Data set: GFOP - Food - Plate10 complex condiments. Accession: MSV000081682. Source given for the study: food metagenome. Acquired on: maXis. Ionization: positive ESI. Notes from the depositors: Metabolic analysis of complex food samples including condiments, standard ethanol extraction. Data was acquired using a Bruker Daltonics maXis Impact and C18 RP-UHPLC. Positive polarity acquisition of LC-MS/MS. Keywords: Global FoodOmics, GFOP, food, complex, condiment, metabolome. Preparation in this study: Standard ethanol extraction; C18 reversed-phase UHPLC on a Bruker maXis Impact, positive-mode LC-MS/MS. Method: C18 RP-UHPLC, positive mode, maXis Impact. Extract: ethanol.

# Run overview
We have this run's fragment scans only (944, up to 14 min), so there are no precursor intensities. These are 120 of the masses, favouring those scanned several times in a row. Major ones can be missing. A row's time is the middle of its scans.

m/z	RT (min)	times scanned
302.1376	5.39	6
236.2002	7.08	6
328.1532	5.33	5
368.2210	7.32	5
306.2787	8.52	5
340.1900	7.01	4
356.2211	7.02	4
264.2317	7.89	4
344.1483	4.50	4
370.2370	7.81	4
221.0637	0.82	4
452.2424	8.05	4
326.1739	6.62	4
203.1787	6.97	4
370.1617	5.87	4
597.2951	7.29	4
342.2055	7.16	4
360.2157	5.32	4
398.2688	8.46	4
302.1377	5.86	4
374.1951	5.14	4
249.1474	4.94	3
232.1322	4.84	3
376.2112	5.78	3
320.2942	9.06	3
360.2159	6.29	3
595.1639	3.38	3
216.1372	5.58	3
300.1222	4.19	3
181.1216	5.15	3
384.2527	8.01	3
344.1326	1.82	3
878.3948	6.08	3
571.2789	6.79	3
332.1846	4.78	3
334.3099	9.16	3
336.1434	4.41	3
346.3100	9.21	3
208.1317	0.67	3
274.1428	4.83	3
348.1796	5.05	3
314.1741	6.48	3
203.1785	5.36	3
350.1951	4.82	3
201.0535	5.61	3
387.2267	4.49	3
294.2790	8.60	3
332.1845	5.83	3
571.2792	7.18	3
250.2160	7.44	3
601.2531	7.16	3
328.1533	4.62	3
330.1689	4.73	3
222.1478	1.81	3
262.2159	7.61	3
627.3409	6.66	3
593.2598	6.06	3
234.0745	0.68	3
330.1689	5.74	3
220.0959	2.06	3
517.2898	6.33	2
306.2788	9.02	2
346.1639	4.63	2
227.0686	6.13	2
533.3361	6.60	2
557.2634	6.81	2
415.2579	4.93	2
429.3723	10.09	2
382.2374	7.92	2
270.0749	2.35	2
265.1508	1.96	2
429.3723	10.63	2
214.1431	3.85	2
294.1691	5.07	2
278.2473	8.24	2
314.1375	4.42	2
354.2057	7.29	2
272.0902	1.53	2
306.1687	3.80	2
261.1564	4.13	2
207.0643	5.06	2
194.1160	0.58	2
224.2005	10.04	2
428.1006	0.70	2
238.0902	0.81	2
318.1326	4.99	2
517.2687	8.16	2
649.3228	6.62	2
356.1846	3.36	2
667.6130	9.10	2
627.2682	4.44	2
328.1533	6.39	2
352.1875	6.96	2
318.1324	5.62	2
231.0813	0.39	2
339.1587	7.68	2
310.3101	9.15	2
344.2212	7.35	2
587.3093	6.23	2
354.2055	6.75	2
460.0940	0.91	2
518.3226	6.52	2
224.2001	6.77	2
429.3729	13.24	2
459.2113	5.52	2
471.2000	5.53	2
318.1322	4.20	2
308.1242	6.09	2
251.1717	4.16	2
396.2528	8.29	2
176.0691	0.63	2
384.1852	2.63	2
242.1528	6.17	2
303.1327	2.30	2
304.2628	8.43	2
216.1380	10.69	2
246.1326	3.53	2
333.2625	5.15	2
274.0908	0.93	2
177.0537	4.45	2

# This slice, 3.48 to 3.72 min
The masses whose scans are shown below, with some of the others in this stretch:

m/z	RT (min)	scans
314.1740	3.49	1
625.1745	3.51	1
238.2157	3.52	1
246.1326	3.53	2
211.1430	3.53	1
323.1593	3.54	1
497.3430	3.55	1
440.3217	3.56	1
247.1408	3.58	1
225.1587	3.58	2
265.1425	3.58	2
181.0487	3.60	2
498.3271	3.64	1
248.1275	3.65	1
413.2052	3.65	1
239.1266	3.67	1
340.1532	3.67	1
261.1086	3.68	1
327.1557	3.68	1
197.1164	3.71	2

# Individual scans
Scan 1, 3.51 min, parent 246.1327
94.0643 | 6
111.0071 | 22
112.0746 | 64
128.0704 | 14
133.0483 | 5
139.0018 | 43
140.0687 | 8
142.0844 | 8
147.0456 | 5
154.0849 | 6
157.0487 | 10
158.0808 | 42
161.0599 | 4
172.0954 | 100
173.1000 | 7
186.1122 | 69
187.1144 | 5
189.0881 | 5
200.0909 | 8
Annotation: Mass differences fit C2H4O2 to 186.1122. Fragment formulas: 186.1122 C9H16NO3+, 172.0954 C8H14NO3+, 158.0808 C7H12NO3+, 112.0746 C6H10NO+. Likely formula C11H19NO5 ([M+H]+, ion C11H20NO5+).

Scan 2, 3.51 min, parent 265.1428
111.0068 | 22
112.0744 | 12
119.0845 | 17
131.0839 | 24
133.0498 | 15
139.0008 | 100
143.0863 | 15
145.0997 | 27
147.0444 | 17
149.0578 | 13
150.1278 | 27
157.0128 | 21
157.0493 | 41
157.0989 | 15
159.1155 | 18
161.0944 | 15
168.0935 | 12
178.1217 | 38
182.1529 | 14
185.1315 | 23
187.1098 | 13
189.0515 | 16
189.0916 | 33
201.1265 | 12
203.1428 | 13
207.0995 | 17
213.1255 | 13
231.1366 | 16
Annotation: Mass differences fit CH2O2 + H2O to 201.1265, C6H10O4 to 119.0845. Peaks explained: 185.1315 C14H17+, 157.0493 C7H9O4+, 145.0997 C11H13+. Likely formula C15H20O4 ([M+H]+, ion C15H21O4+).

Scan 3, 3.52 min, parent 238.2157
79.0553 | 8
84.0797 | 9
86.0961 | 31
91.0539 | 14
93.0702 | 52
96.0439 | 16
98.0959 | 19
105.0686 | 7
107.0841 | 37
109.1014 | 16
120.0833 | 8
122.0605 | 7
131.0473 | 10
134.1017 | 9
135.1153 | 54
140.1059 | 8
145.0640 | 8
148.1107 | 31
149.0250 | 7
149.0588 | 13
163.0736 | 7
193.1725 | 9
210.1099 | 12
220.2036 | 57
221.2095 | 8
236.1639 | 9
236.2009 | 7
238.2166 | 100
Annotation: Assigned ions: 135.1153 C10H15+, 93.0702 C7H9+. Ion formula probably C15H28NO+.

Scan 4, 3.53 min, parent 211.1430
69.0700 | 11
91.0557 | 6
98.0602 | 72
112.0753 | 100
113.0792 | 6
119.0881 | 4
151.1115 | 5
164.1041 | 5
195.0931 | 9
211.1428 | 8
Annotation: Fragments: 151.1115 C10H15O+, 112.0753 C6H10NO+, 98.0602 C5H8NO+, 69.0700 C5H9+. Likely formula C11H18N2O2 ([M+H]+, ion C11H19N2O2+).

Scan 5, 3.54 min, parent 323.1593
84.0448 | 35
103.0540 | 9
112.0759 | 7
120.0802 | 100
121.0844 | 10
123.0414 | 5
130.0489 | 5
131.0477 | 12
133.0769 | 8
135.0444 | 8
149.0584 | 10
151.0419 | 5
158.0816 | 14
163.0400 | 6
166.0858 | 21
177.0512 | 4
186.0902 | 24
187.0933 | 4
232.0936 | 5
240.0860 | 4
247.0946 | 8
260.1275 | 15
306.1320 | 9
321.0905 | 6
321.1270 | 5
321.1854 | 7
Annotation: Peaks explained: 186.0902 C12H12NO+, 120.0802 C8H10N+, 84.0448 C4H6NO+. Likely formula C16H22N2O5 ([M+H]+, ion C16H23N2O5+).
Ranked candidates for C16H22N2O5 [M+H]+:
- CCOC(=O)C(Cc1ccccc1)NC(=O)CCC(N)C(=O)O (in silico): 0.11
- CC(C)(C)OC(=O)NC(Cc1ccccc1)C(=O)NCC(=O)O: 0.04
- none of these: 0.85

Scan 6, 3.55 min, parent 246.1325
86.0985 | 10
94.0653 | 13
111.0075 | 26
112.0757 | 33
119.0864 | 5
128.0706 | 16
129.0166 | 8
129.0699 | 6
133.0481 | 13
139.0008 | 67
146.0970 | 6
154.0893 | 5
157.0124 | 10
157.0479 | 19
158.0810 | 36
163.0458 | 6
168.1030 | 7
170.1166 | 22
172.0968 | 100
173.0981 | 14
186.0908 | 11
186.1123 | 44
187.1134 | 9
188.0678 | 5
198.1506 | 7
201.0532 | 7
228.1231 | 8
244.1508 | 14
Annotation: Mass differences fit C2H4O2 to 186.1123. Likely formula C11H19NO5 ([M+H]+, ion C11H20NO5+). Likely class: Carboxylic acids and derivatives.

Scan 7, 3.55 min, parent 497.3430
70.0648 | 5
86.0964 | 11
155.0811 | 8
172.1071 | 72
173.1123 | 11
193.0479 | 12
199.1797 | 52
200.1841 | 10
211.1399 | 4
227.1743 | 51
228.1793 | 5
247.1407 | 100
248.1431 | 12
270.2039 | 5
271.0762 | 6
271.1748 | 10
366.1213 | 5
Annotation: Fragments with one fitting formula: 172.1071 C7H14N3O2+, 86.0964 C5H12N+. Formula candidates: C24H45N6O5+ 0.10. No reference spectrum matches.

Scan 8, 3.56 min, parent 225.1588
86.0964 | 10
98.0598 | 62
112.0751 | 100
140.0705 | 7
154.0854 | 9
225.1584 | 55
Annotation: Fragments: 154.0854 C8H12NO2+, 112.0751 C6H10NO+, 98.0598 C5H8NO+, 86.0964 C5H12N+. [M+H]+ of C12H20N2O2; best candidate, uncertain: 1-piperidin-1-yl-3-pyrrolidin-1-ylpropane-1,3-dione, O=C(CC(=O)N1CCCC1)N1CCCCC1.
Ranked candidates for C12H20N2O2 [M+H]+:
- 1-piperidin-1-yl-3-pyrrolidin-1-ylpropane-1,3-dione, O=C(CC(=O)N1CCCC1)N1CCCCC1: 0.61
- none of these: 0.39

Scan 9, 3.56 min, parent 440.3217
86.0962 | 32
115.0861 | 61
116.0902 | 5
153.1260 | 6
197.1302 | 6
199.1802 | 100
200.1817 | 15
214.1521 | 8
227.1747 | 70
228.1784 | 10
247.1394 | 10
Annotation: Assigned product ions: 227.1747 C12H23N2O2+, 199.1802 C11H23N2O+, 115.0861 C5H11N2O+. Ion formula probably C22H42N5O4+.
Ranked candidates for C22H41N5O4 [M+H]+:
- CCC(C)C(N)C(=O)NC(C(=O)NC(C(=O)N1CCCC1C(N)=O)C(C)C)C(C)CC (in silico): 0.11
- none of these: 0.89

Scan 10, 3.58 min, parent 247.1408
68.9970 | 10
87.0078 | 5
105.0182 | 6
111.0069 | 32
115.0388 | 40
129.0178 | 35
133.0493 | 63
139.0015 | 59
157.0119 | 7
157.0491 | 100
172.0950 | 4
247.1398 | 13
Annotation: Comes out with scan 8, and the two masses fit one molecule, C12H20N2O2, as [M+H]+ there and [M+Na]+ here. [M+Na]+ of C12H20N2O2; best candidate, uncertain: 1-piperidin-1-yl-3-pyrrolidin-1-ylpropane-1,3-dione, O=C(CC(=O)N1CCCC1)N1CCCCC1. This ion alone may not settle the call.

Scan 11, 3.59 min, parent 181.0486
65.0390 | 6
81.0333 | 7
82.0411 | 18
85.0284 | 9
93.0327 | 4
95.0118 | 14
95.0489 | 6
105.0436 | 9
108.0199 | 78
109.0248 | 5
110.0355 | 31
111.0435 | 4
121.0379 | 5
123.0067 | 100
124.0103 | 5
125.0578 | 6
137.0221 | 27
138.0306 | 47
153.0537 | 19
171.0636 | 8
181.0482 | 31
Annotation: Assigned product ions: 153.0537 C8H9O3+, 137.0221 C7H5O3+, 95.0489 C6H7O+, 95.0118 C5H3O2+, 85.0284 C4H5O2+, 81.0333 C5H5O+. Ion formula C9H9O4+; adduct and structure open.

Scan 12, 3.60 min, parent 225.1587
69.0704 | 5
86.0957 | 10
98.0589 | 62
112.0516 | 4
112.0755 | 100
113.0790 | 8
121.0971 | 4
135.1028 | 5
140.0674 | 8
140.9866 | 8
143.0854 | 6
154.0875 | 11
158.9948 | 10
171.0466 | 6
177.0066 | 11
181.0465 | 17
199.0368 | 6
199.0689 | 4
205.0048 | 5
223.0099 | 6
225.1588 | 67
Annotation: Ion formula probably C12H21N2O2+. This spectrum alone may not be enough to confirm it.

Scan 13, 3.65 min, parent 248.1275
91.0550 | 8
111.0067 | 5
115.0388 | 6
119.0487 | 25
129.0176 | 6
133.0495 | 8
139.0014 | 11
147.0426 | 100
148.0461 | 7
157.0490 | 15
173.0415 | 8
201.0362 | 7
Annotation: Formula candidates: C14H18NO3+ 0.68. If right, neutral C14H17NO3, [M+H]+. If C14H18NO3+: fragments: 147.0426 C9H7O2+, 119.0487 C8H7O+, 115.0388 C5H7O3+, 111.0067 C5H3O3+. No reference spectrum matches.

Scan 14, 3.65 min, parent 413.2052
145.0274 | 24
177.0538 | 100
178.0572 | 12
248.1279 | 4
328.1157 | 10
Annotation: Peaks explained: 328.1157 C18H18NO5+, 248.1279 C14H18NO3+, 177.0538 C10H9O3+, 145.0274 C9H5O2+. Likely formula C23H28N2O5 ([M+H]+, ion C23H29N2O5+).
Ranked candidates for C23H28N2O5 [M+H]+:
- COc1cc(C=CC(=O)NCCCCNC(=O)CCc2ccc(O)cc2)ccc1O (in silico): 0.16
- COc1cc(C=CC(=O)N(CCCCN)C(=O)CCc2ccc(O)cc2)ccc1O (in silico): 0.04
- none of these: 0.80

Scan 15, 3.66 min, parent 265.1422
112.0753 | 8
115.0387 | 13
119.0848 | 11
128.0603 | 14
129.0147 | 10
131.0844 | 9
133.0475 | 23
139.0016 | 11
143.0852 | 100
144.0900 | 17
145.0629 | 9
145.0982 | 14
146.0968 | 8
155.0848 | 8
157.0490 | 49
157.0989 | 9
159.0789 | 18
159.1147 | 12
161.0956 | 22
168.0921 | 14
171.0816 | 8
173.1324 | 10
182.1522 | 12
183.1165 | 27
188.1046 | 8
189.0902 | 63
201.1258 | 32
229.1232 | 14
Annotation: Assigned ions: 189.0902 C12H13O2+, 143.0852 C11H11+. Ion formula C15H21O4+; adduct and structure open.

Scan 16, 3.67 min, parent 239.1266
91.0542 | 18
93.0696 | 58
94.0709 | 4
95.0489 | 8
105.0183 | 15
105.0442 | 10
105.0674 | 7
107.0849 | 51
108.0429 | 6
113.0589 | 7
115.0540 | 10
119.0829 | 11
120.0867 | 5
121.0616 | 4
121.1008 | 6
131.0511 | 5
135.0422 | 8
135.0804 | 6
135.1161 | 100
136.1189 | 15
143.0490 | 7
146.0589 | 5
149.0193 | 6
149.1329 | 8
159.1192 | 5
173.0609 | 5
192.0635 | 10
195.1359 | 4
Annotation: Mass differences fit C5H8O4 to 107.0849, C6H10O4 to 93.0696. Peaks explained: 135.1161 C10H15+, 115.0540 C9H7+, 107.0849 C8H11+, 105.0183 C3H5O4+, 93.0696 C7H9+, 91.0542 C7H7+. Likely formula C13H18O4 ([M+H]+, ion C13H19O4+).

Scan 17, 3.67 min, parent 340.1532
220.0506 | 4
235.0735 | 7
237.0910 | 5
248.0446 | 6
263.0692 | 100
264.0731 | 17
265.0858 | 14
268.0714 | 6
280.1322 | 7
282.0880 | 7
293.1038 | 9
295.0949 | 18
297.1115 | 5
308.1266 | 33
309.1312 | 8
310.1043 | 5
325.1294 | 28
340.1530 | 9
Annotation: Fragments: 308.1266 C19H18NO3+, 295.0949 C18H15O4+, 265.0858 C17H13O3+, 263.0692 C17H11O3+. Ion formula C20H22NO4+; adduct and structure open.

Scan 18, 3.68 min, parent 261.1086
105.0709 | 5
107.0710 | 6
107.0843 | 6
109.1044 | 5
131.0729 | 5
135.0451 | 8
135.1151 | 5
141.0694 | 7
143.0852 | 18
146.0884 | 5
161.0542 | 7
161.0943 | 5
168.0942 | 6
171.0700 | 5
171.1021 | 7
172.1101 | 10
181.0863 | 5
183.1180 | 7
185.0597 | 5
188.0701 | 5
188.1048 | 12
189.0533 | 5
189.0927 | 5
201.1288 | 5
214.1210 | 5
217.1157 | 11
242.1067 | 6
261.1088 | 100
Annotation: Appears at about the same time as scan 16, and the two masses fit one molecule, C13H18O4, as [M+H]+ there and [M+Na]+ here. So this ion is probably C13H18NaO4+.

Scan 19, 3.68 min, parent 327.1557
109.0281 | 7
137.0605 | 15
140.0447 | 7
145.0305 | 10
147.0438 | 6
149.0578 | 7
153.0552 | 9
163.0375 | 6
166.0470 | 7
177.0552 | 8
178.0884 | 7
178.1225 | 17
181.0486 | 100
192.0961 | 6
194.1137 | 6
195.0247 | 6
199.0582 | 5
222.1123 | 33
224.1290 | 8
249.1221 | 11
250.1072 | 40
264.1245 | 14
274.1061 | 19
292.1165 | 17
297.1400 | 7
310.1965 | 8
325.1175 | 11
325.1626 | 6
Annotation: Ion formula probably C15H23N2O6+. This scan alone may not settle the call.

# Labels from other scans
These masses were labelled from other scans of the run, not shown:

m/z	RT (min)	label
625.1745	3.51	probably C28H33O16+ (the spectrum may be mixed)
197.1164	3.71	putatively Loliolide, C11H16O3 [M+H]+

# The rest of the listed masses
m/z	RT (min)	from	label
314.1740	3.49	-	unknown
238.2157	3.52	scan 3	tentatively C15H28NO+
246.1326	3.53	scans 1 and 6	probably C11H19NO5 [M+H]+
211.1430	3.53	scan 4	probably C11H18N2O2 [M+H]+
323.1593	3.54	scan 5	probably C16H22N2O5 [M+H]+
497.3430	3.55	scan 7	unknown
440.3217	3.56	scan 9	tentatively C22H42N5O4+
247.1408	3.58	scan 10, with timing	probably [M+Na]+ of the molecule that gives 225.1587 (C12H20N2O2)
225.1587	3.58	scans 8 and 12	tentatively 1-piperidin-1-yl-3-pyrrolidin-1-ylpropane-1,3-dione, C12H20N2O2 [M+H]+
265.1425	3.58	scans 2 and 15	probably C15H20O4 [M+H]+
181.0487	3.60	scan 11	C9H9O4+
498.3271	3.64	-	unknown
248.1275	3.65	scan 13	unknown
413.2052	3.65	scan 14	probably C23H28N2O5 [M+H]+
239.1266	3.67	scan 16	probably C13H18O4 [M+H]+
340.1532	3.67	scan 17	C20H22NO4+
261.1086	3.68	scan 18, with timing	probably [M+Na]+ of the molecule that gives 239.1266 (C13H18O4)
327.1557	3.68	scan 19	tentatively C15H23N2O6+

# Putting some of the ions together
- At 3.58 min, 2 masses probably come from one molecule, tentatively 1-piperidin-1-yl-3-pyrrolidin-1-ylpropane-1,3-dione (C12H20N2O2): 225.1587 [M+H]+ and 247.1408 [M+Na]+.
- At 3.67 min, 2 masses probably come from one molecule, C13H18O4: 239.1266 [M+H]+ and 261.1086 [M+Na]+.